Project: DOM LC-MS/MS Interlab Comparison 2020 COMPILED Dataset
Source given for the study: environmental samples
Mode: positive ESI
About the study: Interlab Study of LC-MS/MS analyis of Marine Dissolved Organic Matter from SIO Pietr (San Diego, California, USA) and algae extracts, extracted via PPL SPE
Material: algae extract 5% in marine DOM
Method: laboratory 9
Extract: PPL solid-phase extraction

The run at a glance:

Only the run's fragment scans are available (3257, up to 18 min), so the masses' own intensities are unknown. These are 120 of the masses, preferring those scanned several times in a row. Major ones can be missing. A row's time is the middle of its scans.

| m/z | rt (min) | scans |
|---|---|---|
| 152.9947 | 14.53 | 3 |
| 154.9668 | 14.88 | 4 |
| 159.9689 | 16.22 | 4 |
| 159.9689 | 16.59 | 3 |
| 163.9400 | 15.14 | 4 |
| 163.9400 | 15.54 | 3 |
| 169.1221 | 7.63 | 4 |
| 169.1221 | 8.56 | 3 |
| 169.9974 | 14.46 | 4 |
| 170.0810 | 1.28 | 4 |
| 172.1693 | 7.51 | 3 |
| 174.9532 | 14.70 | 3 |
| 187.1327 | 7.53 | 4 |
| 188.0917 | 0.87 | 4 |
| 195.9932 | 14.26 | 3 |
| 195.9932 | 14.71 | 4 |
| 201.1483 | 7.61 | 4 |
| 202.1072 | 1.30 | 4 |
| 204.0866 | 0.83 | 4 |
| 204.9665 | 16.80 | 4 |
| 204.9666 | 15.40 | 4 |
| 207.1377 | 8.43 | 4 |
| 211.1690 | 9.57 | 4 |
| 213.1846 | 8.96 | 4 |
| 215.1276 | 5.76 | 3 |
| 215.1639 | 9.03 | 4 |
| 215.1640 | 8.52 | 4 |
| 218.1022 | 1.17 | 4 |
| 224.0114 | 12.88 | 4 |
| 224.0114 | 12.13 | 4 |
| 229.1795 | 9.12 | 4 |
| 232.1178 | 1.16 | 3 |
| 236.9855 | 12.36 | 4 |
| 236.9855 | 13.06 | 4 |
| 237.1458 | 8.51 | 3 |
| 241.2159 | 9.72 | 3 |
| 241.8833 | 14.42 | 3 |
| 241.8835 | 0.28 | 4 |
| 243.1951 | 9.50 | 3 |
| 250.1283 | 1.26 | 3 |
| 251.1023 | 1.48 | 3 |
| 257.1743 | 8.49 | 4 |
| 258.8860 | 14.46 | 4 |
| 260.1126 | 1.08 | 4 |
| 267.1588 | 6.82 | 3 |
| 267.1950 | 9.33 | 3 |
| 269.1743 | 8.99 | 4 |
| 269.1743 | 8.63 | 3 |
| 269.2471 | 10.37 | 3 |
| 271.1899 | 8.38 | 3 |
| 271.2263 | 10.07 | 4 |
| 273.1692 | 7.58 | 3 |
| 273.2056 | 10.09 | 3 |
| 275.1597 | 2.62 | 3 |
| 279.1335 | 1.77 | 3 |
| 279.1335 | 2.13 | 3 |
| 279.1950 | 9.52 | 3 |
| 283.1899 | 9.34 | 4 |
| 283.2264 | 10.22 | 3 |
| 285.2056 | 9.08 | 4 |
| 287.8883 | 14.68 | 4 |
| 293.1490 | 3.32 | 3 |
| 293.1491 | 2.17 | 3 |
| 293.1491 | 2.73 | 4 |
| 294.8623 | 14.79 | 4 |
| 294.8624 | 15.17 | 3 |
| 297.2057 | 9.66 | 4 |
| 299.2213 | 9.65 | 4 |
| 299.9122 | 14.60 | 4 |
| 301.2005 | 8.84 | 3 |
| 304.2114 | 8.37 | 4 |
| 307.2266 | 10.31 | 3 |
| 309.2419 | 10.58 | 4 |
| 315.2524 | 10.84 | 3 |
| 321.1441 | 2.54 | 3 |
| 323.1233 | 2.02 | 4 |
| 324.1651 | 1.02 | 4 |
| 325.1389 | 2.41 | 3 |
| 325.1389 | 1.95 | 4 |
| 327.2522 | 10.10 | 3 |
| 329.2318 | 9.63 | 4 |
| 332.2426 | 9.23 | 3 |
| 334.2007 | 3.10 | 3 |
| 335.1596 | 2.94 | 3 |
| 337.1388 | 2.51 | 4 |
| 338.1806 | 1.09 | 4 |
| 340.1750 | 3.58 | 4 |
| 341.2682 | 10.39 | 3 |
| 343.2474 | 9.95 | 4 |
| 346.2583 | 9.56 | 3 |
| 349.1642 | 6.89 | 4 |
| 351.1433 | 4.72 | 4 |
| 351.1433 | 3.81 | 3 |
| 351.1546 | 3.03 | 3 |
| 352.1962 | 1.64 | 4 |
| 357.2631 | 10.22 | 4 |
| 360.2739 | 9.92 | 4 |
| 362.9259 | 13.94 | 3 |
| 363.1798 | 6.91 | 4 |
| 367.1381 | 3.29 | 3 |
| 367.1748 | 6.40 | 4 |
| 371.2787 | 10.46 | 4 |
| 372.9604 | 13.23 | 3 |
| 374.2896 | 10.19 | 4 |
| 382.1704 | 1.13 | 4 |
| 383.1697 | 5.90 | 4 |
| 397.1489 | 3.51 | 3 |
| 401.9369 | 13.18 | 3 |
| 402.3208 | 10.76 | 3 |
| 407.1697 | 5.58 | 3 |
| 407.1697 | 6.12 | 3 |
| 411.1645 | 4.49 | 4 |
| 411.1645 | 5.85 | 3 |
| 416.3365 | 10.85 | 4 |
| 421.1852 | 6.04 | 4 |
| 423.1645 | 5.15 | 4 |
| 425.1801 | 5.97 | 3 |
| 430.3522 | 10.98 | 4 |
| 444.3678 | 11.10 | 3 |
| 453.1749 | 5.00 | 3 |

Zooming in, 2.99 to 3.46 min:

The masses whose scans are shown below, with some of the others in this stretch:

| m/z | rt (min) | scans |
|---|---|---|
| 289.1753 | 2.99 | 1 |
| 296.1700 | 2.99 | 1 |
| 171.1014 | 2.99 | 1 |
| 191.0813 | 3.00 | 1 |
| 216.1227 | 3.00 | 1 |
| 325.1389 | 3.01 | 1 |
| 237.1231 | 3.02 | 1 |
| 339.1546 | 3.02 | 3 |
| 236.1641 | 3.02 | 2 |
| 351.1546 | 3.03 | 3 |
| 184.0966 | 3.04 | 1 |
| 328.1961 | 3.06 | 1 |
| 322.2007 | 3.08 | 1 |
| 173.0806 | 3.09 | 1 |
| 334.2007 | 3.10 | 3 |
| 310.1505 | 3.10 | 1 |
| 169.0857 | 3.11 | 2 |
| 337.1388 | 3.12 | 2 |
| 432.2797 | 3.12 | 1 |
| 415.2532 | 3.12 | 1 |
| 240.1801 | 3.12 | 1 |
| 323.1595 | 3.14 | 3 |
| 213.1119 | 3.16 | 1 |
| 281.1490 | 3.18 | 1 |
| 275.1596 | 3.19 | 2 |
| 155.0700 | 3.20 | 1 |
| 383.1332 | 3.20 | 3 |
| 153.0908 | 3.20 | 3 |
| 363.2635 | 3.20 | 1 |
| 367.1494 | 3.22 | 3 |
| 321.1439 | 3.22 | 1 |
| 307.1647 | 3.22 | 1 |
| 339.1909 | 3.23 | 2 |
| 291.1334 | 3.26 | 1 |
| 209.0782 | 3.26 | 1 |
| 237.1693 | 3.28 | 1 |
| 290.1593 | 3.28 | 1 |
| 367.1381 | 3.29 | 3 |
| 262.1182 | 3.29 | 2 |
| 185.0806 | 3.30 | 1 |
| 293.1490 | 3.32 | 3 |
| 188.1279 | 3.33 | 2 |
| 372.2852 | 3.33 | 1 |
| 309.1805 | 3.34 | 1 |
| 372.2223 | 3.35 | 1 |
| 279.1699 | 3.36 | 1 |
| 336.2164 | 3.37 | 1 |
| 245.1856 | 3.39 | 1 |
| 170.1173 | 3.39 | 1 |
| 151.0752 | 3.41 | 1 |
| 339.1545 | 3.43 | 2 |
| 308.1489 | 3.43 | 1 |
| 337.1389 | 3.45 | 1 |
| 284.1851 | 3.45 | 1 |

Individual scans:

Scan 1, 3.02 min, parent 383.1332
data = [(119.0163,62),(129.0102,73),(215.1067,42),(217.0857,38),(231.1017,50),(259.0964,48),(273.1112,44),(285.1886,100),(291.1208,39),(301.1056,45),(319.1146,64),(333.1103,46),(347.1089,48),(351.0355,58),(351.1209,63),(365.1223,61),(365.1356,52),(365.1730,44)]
Composition C18H23O9+; not identified further. A better scan would help confirm this.

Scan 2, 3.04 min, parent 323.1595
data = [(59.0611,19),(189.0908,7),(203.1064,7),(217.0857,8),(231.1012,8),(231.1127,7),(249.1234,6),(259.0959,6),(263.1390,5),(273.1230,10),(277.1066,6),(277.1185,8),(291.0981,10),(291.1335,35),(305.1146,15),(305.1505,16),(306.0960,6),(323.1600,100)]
Tentative composition C16H23N2O5+. Estimated probability 0.59.
Assigned peaks: 59.0611 = C2H7N2+ | 189.0908 = C12H13O2+ | 203.1064 = C13H15O2+ | 217.0857 = C13H13O3+ | 231.1012 = C14H15O3+ (loss of C2H8N2O2) | 231.1127 = C13H15N2O2+ (loss of C3H8O3) | 249.1234 = C13H17N2O3+ (loss of C3H6O2) | 263.1390 = C14H19N2O3+ (loss of C2H4O2) | 273.1230 = C15H17N2O3+ | 277.1185 = C14H17N2O4+ (loss of C2H6O) | 305.1505 = C16H21N2O4+ (loss of H2O) | 323.1600 = C16H23N2O5+ precursor

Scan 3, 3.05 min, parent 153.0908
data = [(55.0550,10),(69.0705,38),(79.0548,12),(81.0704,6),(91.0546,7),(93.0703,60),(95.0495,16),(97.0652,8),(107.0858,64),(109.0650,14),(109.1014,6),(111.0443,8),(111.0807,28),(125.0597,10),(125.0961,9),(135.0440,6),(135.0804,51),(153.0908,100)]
Composition C9H13O2+; not identified further. Estimated probability 1.00.
Assigned peaks: 55.0550 = C4H7+ (loss of C5H6O2) | 69.0705 = C5H9+ (loss of C4H4O2) | 79.0548 = C6H7+ (loss of C3H6O2) | 81.0704 = C6H9+ (loss of C3H4O2) | 91.0546 = C7H7+ (loss of C2H6O2) | 93.0703 = C7H9+ (loss of C2H4O2) | 95.0495 = C6H7O+ (loss of C3H6O) | 97.0652 = C6H9O+ (loss of C3H4O) | 107.0858 = C8H11+ (loss of CH2O2) | 109.0650 = C7H9O+ (loss of C2H4O) | 109.1014 = C8H13+ (loss of CO2) | 111.0443 = C6H7O2+ (loss of C3H6) | 111.0807 = C7H11O+ (loss of C2H2O) | 125.0597 = C7H9O2+ (loss of C2H4) | 125.0961 = C8H13O+ (loss of CO) | 135.0804 = C9H11O+ (loss of H2O) | 153.0908 = C9H13O2+ precursor

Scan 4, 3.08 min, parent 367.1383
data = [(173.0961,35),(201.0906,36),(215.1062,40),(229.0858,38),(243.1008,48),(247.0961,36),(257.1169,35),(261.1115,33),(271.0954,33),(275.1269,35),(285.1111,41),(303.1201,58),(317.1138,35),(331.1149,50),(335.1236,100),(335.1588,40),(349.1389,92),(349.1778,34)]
Composition C18H23O8+; not identified further. A better scan would help confirm this.

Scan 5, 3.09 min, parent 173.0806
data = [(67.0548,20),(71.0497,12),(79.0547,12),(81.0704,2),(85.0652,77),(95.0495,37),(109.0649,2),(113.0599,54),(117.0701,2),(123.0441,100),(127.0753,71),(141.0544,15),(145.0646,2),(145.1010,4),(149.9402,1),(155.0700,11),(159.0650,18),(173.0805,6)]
Composition C8H13O4+; not identified further. Estimated probability 1.00.
Assigned peaks: 67.0548 = C5H7+ | 71.0497 = C4H7O+ | 79.0547 = C6H7+ (loss of C2H6O4) | 85.0652 = C5H9O+ (loss of C3H4O3) | 95.0495 = C6H7O+ (loss of C2H6O3) | 113.0599 = C6H9O2+ (loss of C2H4O2) | 123.0441 = C7H7O2+ | 127.0753 = C7H11O2+ (loss of CH2O2) | 141.0544 = C7H9O3+ (loss of CH4O) | 155.0700 = C8H11O3+ (loss of H2O) | 159.0650 = C7H11O4+ (loss of CH2) | 173.0805 = C8H13O4+ precursor

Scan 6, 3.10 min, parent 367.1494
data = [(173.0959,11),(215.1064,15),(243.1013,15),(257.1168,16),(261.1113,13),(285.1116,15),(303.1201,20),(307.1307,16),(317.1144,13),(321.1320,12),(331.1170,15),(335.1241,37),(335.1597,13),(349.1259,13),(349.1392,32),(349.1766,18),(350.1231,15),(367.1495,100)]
Ion C17H23N2O7+, likely [M+H]+ of C17H22N2O7; structure open. A better scan would help confirm this. Estimated probability 0.79.
Assigned peaks: 173.0959 = C12H13O+ | 215.1064 = C14H15O2+ | 243.1013 = C15H15O3+ | 257.1168 = C16H17O3+ | 303.1201 = C12H19N2O7+ (loss of C5H4) | 317.1144 = C16H17N2O5+ | 335.1241 = C16H19N2O6+ (loss of CH4O) | 349.1392 = C17H21N2O6+ (loss of H2O) | 350.1231 = C17H20NO7+ (loss of NH3) | 367.1495 = C17H23N2O7+ precursor

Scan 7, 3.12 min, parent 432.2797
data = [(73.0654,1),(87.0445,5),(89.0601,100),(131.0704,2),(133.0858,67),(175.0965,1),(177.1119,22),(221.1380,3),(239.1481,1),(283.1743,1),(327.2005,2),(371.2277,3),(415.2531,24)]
[M+NH4]+ of C18H38O10, probably Nonaethylene glycol, OCCOCCOCCOCCOCCOCCOCCOCCOCCO. Estimated probability 0.88. Class: Organooxygen compounds.
Assigned peaks: 87.0445 = C4H7O2+ | 89.0601 = C4H9O2+ from *CCOCCO | 133.0858 = C6H13O3+ from *CCOCCOCCO | 177.1119 = C8H17O4+ from *CCOCCOCCOCCO
Candidates for C18H38O10 [M+NH4]+, with the chance of each: Nonaethylene glycol, OCCOCCOCCOCCOCCOCCOCCOCCOCCO (88%) | none of these (12%)

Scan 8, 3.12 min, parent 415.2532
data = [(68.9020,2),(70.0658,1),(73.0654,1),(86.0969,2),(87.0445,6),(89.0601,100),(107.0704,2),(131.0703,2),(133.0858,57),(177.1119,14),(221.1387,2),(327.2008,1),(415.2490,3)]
Comes out with scan 7, and the two masses fit one molecule, C18H38O10, as [M+NH4]+ there and [M+H]+ here. [M+H]+ of C18H38O10. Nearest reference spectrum Nonaethylene glycol, O(CCOCCO)CCOCCOCCOCCOCCOCCOCCO; the fit is partial, so an isomer is as likely. (Organic oxygen compounds / Organooxygen compounds).
Assigned peaks: 87.0445 = C4H7O2+ | 89.0601 = C4H9O2+ | 107.0704 = C4H11O3+ | 131.0703 = C6H11O3+ | 133.0858 = C6H13O3+ | 177.1119 = C8H17O4+ | 221.1387 = C10H21O5+

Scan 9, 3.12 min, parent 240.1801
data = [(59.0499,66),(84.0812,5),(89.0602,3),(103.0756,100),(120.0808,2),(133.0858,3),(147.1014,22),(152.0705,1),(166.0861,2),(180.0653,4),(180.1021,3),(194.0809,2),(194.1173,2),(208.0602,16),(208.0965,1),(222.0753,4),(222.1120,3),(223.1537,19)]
Tetraglyme, COCCOCCOCCOCCOC; C10H22O5, [M+NH4]+. No standard was run. Estimated probability 0.91. Class: Organooxygen compounds.
Assigned peaks: 59.0499 = C3H7O+ | 103.0756 = C5H11O2+ from *CCOCCOC | 147.1014 = C7H15O3+ from *CCOCCOCCOC | 223.1537 = C10H23O5+ (loss of NH3)
Candidates for C10H22O5 [M+NH4]+, with the chance of each: Tetraglyme, COCCOCCOCCOCCOC (91%) | none of these (9%)

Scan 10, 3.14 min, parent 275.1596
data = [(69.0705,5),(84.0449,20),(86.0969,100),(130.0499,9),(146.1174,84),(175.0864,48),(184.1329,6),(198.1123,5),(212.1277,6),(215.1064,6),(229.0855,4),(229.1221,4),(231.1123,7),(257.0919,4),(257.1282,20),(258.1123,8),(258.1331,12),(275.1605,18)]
Ion C12H23N2O5+, likely [M+H]+ of C12H22N2O5; structure open. Estimated probability 0.98. Class: Carboxylic acids and derivatives.
Assigned peaks: 69.0705 = C5H9+ | 84.0449 = C4H6NO+ | 86.0969 = C5H12N+ | 130.0499 = C5H8NO3+ | 146.1174 = C7H16NO2+ | 175.0864 = C10H11N2O+ | 184.1329 = C10H18NO2+ (loss of C2H5NO3) | 198.1123 = C10H16NO3+ (loss of C2H7NO2) | 212.1277 = C11H18NO3+ (loss of CH5NO2) | 275.1605 = C12H23N2O5+ precursor

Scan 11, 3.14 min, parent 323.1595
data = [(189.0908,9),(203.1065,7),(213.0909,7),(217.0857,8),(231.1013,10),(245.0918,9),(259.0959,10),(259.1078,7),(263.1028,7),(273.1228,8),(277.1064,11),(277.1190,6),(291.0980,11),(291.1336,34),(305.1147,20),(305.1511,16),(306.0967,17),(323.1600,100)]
Composition C16H23N2O5+; not identified further. Estimated probability 0.99.
Assigned peaks: 189.0908 = C12H13O2+ | 203.1065 = C13H15O2+ | 213.0909 = C14H13O2+ | 217.0857 = C13H13O3+ | 231.1013 = C14H15O3+ (loss of C2H8N2O2) | 245.0918 = C13H13N2O3+ | 259.1078 = C14H15N2O3+ | 263.1028 = C13H15N2O4+ (loss of C3H8O) | 277.1190 = C14H17N2O4+ (loss of C2H6O) | 291.1336 = C15H19N2O4+ (loss of CH4O) | 305.1511 = C16H21N2O4+ (loss of H2O) | 323.1600 = C16H23N2O5+ precursor

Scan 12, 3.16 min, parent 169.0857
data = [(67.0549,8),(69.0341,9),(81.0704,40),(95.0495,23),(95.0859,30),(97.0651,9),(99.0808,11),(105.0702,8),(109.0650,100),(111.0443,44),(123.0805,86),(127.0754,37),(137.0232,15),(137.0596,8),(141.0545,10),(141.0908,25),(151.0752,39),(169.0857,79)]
Composition C9H13O3+; not identified further. Estimated probability 1.00.
Assigned peaks: 67.0549 = C5H7+ | 69.0341 = C4H5O+ | 81.0704 = C6H9+ (loss of C3H4O3) | 95.0495 = C6H7O+ (loss of C3H6O2) | 95.0859 = C7H11+ (loss of C2H2O3) | 97.0651 = C6H9O+ (loss of C3H4O2) | 99.0808 = C6H11O+ (loss of C3H2O2) | 105.0702 = C8H9+ (loss of CH2O2 + H2O) | 109.0650 = C7H9O+ (loss of C2H4O2) | 111.0443 = C6H7O2+ (loss of C3H6O) | 123.0805 = C8H11O+ (loss of CH2O2) | 127.0754 = C7H11O2+ (loss of C2H2O) | 137.0596 = C8H9O2+ (loss of CH4O) | 141.0545 = C7H9O3+ (loss of C2H4) | 141.0908 = C8H13O2+ (loss of CO) | 151.0752 = C9H11O2+ (loss of H2O) | 169.0857 = C9H13O3+ precursor
Candidates for C9H12O3 [M+H]+, with the chance of each: 3-methyl-2-(3-oxobutyl)-2H-furan-5-one, CC(=O)CCC1OC(=O)C=C1C (18%) | Epoxyoxophorone, CC1(C)CC(=O)C2OC2(C)C1=O (4%) | 2-(3-oxobutyl)cyclopentane-1,3-dione, CC(=O)CCC1C(=O)CCC1=O (3%) | CC(=O)CCC1=C(C)COC1=O (in silico) (3%) | none of these (72%)

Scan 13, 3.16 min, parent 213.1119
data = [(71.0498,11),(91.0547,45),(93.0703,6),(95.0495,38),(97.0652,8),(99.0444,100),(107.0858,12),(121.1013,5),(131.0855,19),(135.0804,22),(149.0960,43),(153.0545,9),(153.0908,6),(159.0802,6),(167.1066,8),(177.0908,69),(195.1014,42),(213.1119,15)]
Ion C11H17O4+, likely [M+H]+ of C11H16O4; structure open. Estimated probability 0.84.
Assigned peaks: 71.0498 = C4H7O+ | 91.0547 = C7H7+ | 93.0703 = C7H9+ | 95.0495 = C6H7O+ | 97.0652 = C6H9O+ | 99.0444 = C5H7O2+ | 107.0858 = C8H11+ | 121.1013 = C9H13+ (loss of C2H4O4) | 131.0855 = C10H11+ | 135.0804 = C9H11O+ (loss of C2H6O3) | 149.0960 = C10H13O+ (loss of CH2O2 + H2O) | 153.0545 = C8H9O3+ (loss of C3H8O) | 153.0908 = C9H13O2+ (loss of C2H4O2) | 159.0802 = C11H11O+ (loss of 3 H2O) | 167.1066 = C10H15O2+ (loss of CH2O2) | 177.0908 = C11H13O2+ (loss of 2 H2O) | 195.1014 = C11H15O3+ (loss of H2O) | 213.1119 = C11H17O4+ precursor
Candidates for C11H16O4 [M+H]+, with the chance of each: 1-(2-methyl-5-oxooxolan-2-yl)hexane-2,5-dione, CC(=O)CCC(=O)CC1(C)CCC(=O)O1 (25%) | 4-[(2-methyl-5-oxooxolan-2-yl)methyl]pent-4-enoic acid, C=C(CCC(=O)O)CC1(C)CCC(=O)O1 (4%) | none of these (71%)

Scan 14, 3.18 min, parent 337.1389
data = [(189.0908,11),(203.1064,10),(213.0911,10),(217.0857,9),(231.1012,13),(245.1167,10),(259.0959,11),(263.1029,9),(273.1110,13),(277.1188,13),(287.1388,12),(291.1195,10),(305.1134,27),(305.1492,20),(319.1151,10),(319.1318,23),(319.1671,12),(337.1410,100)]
Tentative composition C16H21N2O6+. Estimated probability 0.81.
Assigned peaks: 189.0908 = C12H13O2+ | 203.1064 = C13H15O2+ | 213.0911 = C14H13O2+ | 217.0857 = C13H13O3+ | 231.1012 = C14H15O3+ | 263.1029 = C13H15N2O4+ (loss of C3H6O2) | 277.1188 = C14H17N2O4+ (loss of C2H4O2) | 305.1134 = C15H17N2O5+ (loss of CH4O) | 337.1410 = C16H21N2O6+ precursor

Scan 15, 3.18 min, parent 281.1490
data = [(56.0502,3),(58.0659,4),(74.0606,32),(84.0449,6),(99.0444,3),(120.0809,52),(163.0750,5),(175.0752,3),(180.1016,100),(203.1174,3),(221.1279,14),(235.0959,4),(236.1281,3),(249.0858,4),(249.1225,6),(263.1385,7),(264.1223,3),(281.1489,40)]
Ion C14H21N2O4+, likely [M+H]+ of C14H20N2O4; structure open. Estimated probability 0.97. Class: Carboxylic acids and derivatives.
Assigned peaks: 58.0659 = C3H8N+ | 74.0606 = C3H8NO+ | 84.0449 = C4H6NO+ | 120.0809 = C8H10N+ | 163.0750 = C10H11O2+ | 180.1016 = C10H14NO2+ | 221.1279 = C12H17N2O2+ (loss of C2H4O2) | 281.1489 = C14H21N2O4+ precursor
Candidates for C14H20N2O4 [M+H]+, with the chance of each: COC(=O)C(Cc1ccccc1)NC(=O)C(N)C(C)O (in silico) (21%) | none of these (79%)

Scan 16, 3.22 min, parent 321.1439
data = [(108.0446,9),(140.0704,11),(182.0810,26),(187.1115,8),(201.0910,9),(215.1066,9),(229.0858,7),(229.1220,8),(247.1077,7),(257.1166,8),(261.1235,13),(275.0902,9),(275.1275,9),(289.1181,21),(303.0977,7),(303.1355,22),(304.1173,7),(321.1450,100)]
Composition C16H21N2O5+; not identified further. Estimated probability 0.99.
Assigned peaks: 108.0446 = C6H6NO+ | 140.0704 = C7H10NO2+ | 182.0810 = C9H12NO3+ | 187.1115 = C13H15O+ | 201.0910 = C13H13O2+ | 215.1066 = C14H15O2+ | 229.0858 = C14H13O3+ (loss of C2H8N2O2) | 229.1220 = C15H17O2+ (loss of CH4N2O3) | 247.1077 = C13H15N2O3+ (loss of C3H6O2) | 261.1235 = C14H17N2O3+ (loss of C2H4O2) | 289.1181 = C15H17N2O4+ (loss of CH4O) | 303.1355 = C16H19N2O4+ (loss of H2O) | 321.1450 = C16H21N2O5+ precursor

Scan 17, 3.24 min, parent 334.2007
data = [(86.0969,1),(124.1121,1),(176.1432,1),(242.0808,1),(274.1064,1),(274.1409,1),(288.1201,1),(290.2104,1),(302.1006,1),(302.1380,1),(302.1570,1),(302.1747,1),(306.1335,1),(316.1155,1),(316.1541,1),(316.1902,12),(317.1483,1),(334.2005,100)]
Ion C19H28NO4+, likely [M+H]+ of C19H27NO4; structure open.

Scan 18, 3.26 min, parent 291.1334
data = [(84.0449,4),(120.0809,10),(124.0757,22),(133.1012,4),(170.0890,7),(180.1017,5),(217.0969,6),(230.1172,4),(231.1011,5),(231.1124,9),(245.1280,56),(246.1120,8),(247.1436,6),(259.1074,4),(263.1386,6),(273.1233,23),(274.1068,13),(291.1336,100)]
Composition C15H19N2O4+; not identified further. Estimated probability 0.99.
Assigned peaks: 84.0449 = C4H6NO+ | 120.0809 = C8H10N+ | 124.0757 = C7H10NO+ | 133.1012 = C10H13+ | 180.1017 = C10H14NO2+ | 217.0969 = C12H13N2O2+ (loss of C3H6O2) | 230.1172 = C14H16NO2+ (loss of CH3NO2) | 231.1011 = C14H15O3+ (loss of CH4N2O) | 231.1124 = C13H15N2O2+ (loss of C2H4O2) | 245.1280 = C14H17N2O2+ (loss of CH2O2) | 246.1120 = C14H16NO3+ (loss of CH3NO) | 259.1074 = C14H15N2O3+ (loss of CH4O) | 263.1386 = C14H19N2O3+ (loss of CO) | 273.1233 = C15H17N2O3+ (loss of H2O) | 291.1336 = C15H19N2O4+ precursor

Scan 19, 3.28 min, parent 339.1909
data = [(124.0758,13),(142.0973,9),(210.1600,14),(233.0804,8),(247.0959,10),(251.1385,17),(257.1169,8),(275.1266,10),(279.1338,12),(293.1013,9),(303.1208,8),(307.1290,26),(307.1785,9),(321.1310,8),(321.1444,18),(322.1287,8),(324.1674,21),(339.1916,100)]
Likely metal adduct ion. Estimated probability 0.50.

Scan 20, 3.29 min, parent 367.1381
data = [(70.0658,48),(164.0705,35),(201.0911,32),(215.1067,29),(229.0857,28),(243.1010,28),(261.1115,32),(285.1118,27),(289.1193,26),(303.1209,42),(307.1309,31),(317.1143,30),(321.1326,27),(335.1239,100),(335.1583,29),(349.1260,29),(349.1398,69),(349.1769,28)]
Neutral losses: CH2O2 to 321.1326.

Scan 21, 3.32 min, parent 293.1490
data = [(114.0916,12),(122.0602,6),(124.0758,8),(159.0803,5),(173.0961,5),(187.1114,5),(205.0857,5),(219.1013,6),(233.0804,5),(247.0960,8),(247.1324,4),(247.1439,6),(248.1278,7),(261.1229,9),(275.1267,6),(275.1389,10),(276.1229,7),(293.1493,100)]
Ion C15H21N2O4+, likely [M+H]+ of C15H20N2O4; structure open. A better scan would help confirm this. Estimated probability 0.75.
Assigned peaks: 114.0916 = C6H12NO+ | 122.0602 = C7H8NO+ | 124.0758 = C7H10NO+ | 159.0803 = C11H11O+ | 173.0961 = C12H13O+ | 187.1114 = C13H15O+ | 205.0857 = C12H13O3+ (loss of C3H8N2O) | 219.1013 = C13H15O3+ (loss of C2H6N2O) | 233.0804 = C13H13O4+ (loss of C2H8N2) | 247.1439 = C14H19N2O2+ (loss of CH2O2) | 248.1278 = C14H18NO3+ (loss of CH3NO) | 275.1389 = C15H19N2O3+ (loss of H2O) | 276.1229 = C15H18NO4+ (loss of NH3) | 293.1493 = C15H21N2O4+ precursor

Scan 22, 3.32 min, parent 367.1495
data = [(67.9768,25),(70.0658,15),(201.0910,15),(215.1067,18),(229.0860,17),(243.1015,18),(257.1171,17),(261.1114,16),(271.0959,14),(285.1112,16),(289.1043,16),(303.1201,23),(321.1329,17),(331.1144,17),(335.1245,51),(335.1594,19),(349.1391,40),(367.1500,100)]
Ion C17H23N2O7+, likely [M+H]+ of C17H22N2O7; structure open. A better scan would help confirm this. Estimated probability 0.75.
Assigned peaks: 70.0658 = C4H8N+ | 201.0910 = C13H13O2+ | 215.1067 = C14H15O2+ | 229.0860 = C14H13O3+ | 243.1015 = C15H15O3+ | 257.1171 = C16H17O3+ | 289.1043 = C11H17N2O7+ (loss of C6H6) | 303.1201 = C12H19N2O7+ (loss of C5H4) | 335.1245 = C16H19N2O6+ (loss of CH4O) | 349.1391 = C17H21N2O6+ (loss of H2O) | 367.1500 = C17H23N2O7+ precursor

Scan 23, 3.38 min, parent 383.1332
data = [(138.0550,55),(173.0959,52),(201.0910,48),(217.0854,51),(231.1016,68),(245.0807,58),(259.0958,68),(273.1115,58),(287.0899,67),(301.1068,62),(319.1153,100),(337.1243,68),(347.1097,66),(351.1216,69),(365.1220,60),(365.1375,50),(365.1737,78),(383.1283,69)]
Ion C18H23O9+, likely [M+H]+ of C18H22O9; structure open.

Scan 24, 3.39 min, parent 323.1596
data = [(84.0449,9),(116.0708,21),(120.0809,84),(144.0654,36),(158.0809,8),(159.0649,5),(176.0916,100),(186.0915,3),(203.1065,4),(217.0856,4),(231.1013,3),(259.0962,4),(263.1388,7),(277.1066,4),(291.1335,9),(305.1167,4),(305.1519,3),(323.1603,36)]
[M+H]+ of C16H22N2O5; a weak lead is COC(=O)CCC(NC(=O)C(N)Cc1ccccc1)C(=O)OC or something close to it. Estimated probability 0.53. Class: Carboxylic acids and derivatives.
Assigned peaks: 84.0449 = C4H6NO+ | 116.0708 = C5H10NO2+ | 120.0809 = C8H10N+ | 144.0654 = C6H10NO3+ | 158.0809 = C7H12NO3+ | 159.0649 = C7H11O4+ | 176.0916 = C7H14NO4+ | 217.0856 = C13H13O3+ | 263.1388 = C14H19N2O3+ (loss of C2H4O2) | 323.1603 = C16H23N2O5+ precursor
Candidates for C16H22N2O5 [M+H]+, with the chance of each: COC(=O)CCC(NC(=O)C(N)Cc1ccccc1)C(=O)OC (42%) | none of these (58%)

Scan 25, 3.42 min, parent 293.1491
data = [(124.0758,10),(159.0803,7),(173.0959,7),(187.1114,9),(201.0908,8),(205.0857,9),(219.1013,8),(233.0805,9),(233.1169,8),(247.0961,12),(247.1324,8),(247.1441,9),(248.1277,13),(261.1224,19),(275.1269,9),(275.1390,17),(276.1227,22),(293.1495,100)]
Ion C15H21N2O4+, likely [M+H]+ of C15H20N2O4; structure open. Estimated probability 0.79.
Assigned peaks: 124.0758 = C7H10NO+ | 159.0803 = C11H11O+ | 173.0959 = C12H13O+ | 187.1114 = C13H15O+ | 201.0908 = C13H13O2+ (loss of C2H8N2O2) | 205.0857 = C12H13O3+ (loss of C3H8N2O) | 219.1013 = C13H15O3+ (loss of C2H6N2O) | 233.0805 = C13H13O4+ (loss of C2H8N2) | 233.1169 = C14H17O3+ (loss of CH4N2O) | 247.0961 = C14H15O4+ (loss of CH6N2) | 247.1441 = C14H19N2O2+ (loss of CH2O2) | 248.1277 = C14H18NO3+ (loss of CH3NO) | 275.1390 = C15H19N2O3+ (loss of H2O) | 276.1227 = C15H18NO4+ (loss of NH3) | 293.1495 = C15H21N2O4+ precursor
Candidates for C15H20N2O4 [M+H]+, with the chance of each: Bripiodionen, CC(C)C1OC(=C2C(=O)C(CC(N)=O)N=C2O)C=CC1C (17%) | Epiderstatin, CC1CC(C)C(O)=NC1=CC(=O)CC1CC(=O)N=C(O)C1 (12%) | none of these (71%)

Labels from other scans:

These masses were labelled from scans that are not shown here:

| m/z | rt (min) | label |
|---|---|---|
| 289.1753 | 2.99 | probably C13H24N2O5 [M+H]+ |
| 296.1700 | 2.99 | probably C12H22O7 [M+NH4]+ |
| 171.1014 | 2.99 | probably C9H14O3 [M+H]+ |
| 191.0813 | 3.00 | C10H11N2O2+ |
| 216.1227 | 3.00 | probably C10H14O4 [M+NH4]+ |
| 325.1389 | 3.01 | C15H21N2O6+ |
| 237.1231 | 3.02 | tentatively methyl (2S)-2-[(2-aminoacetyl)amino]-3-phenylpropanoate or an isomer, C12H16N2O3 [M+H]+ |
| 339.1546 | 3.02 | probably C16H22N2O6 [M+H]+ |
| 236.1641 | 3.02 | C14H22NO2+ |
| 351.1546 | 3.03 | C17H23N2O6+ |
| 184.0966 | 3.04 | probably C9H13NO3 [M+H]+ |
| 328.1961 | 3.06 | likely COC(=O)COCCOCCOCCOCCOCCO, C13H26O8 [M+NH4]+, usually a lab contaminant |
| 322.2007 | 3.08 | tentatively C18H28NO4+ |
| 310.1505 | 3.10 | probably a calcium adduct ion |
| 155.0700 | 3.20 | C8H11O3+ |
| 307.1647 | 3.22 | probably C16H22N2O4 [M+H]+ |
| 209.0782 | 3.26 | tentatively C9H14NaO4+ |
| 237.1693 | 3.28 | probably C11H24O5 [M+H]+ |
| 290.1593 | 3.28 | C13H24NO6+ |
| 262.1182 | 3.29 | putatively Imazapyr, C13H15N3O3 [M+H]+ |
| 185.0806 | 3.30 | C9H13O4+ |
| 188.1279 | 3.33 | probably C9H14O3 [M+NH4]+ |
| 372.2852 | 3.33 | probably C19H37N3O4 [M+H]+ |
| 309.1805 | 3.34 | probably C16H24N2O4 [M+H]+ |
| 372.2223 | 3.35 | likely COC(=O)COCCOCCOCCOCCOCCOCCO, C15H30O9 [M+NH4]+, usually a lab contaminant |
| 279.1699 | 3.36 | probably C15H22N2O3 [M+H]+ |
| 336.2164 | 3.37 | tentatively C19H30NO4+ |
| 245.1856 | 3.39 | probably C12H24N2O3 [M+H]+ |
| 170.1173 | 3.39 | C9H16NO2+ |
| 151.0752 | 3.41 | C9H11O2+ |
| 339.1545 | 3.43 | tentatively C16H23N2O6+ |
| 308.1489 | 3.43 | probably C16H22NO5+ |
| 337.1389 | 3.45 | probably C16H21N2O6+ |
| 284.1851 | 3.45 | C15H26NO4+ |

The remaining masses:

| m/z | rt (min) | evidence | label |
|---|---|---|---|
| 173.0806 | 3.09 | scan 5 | C8H13O4+ |
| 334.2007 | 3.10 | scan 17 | probably C19H27NO4 [M+H]+ |
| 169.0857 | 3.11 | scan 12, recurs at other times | C9H13O3+ (perhaps background, or a peak's tail) |
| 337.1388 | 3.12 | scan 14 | tentatively C16H21N2O6+ |
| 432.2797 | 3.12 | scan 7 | likely Nonaethylene glycol, C18H38O10 [M+NH4]+, usually a lab contaminant |
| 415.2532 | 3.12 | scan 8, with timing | probably [M+H]+ of the molecule that gives 432.2797 (likely Nonaethylene glycol), usually a lab contaminant |
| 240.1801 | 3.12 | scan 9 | Tetraglyme, C10H22O5 [M+NH4]+, usually a lab contaminant |
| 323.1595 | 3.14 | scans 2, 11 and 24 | tentatively COC(=O)CCC(NC(=O)C(N)Cc1ccccc1)C(=O)OC or an isomer, C16H22N2O5 [M+H]+ |
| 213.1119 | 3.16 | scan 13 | probably C11H16O4 [M+H]+ |
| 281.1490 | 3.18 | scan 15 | probably C14H20N2O4 [M+H]+ |
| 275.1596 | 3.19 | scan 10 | probably C12H22N2O5 [M+H]+ |
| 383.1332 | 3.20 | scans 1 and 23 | probably C18H22O9 [M+H]+ |
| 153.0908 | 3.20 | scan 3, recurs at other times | C9H13O2+ (perhaps background, or a peak's tail) |
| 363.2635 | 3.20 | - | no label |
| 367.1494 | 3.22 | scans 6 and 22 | probably C17H22N2O7 [M+H]+ |
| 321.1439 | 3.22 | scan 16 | C16H21N2O5+ |
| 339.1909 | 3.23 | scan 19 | probably a metal adduct ion |
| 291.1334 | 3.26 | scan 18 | C15H19N2O4+ |
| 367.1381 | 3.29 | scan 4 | probably C18H23O8+ |
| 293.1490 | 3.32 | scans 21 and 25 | probably C15H20N2O4 [M+H]+ |

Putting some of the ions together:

- At 3.12 min, 2 masses probably come from one molecule, likely Nonaethylene glycol (C18H38O10), usually a lab contaminant: 432.2797 [M+NH4]+ and 415.2532 [M+H]+.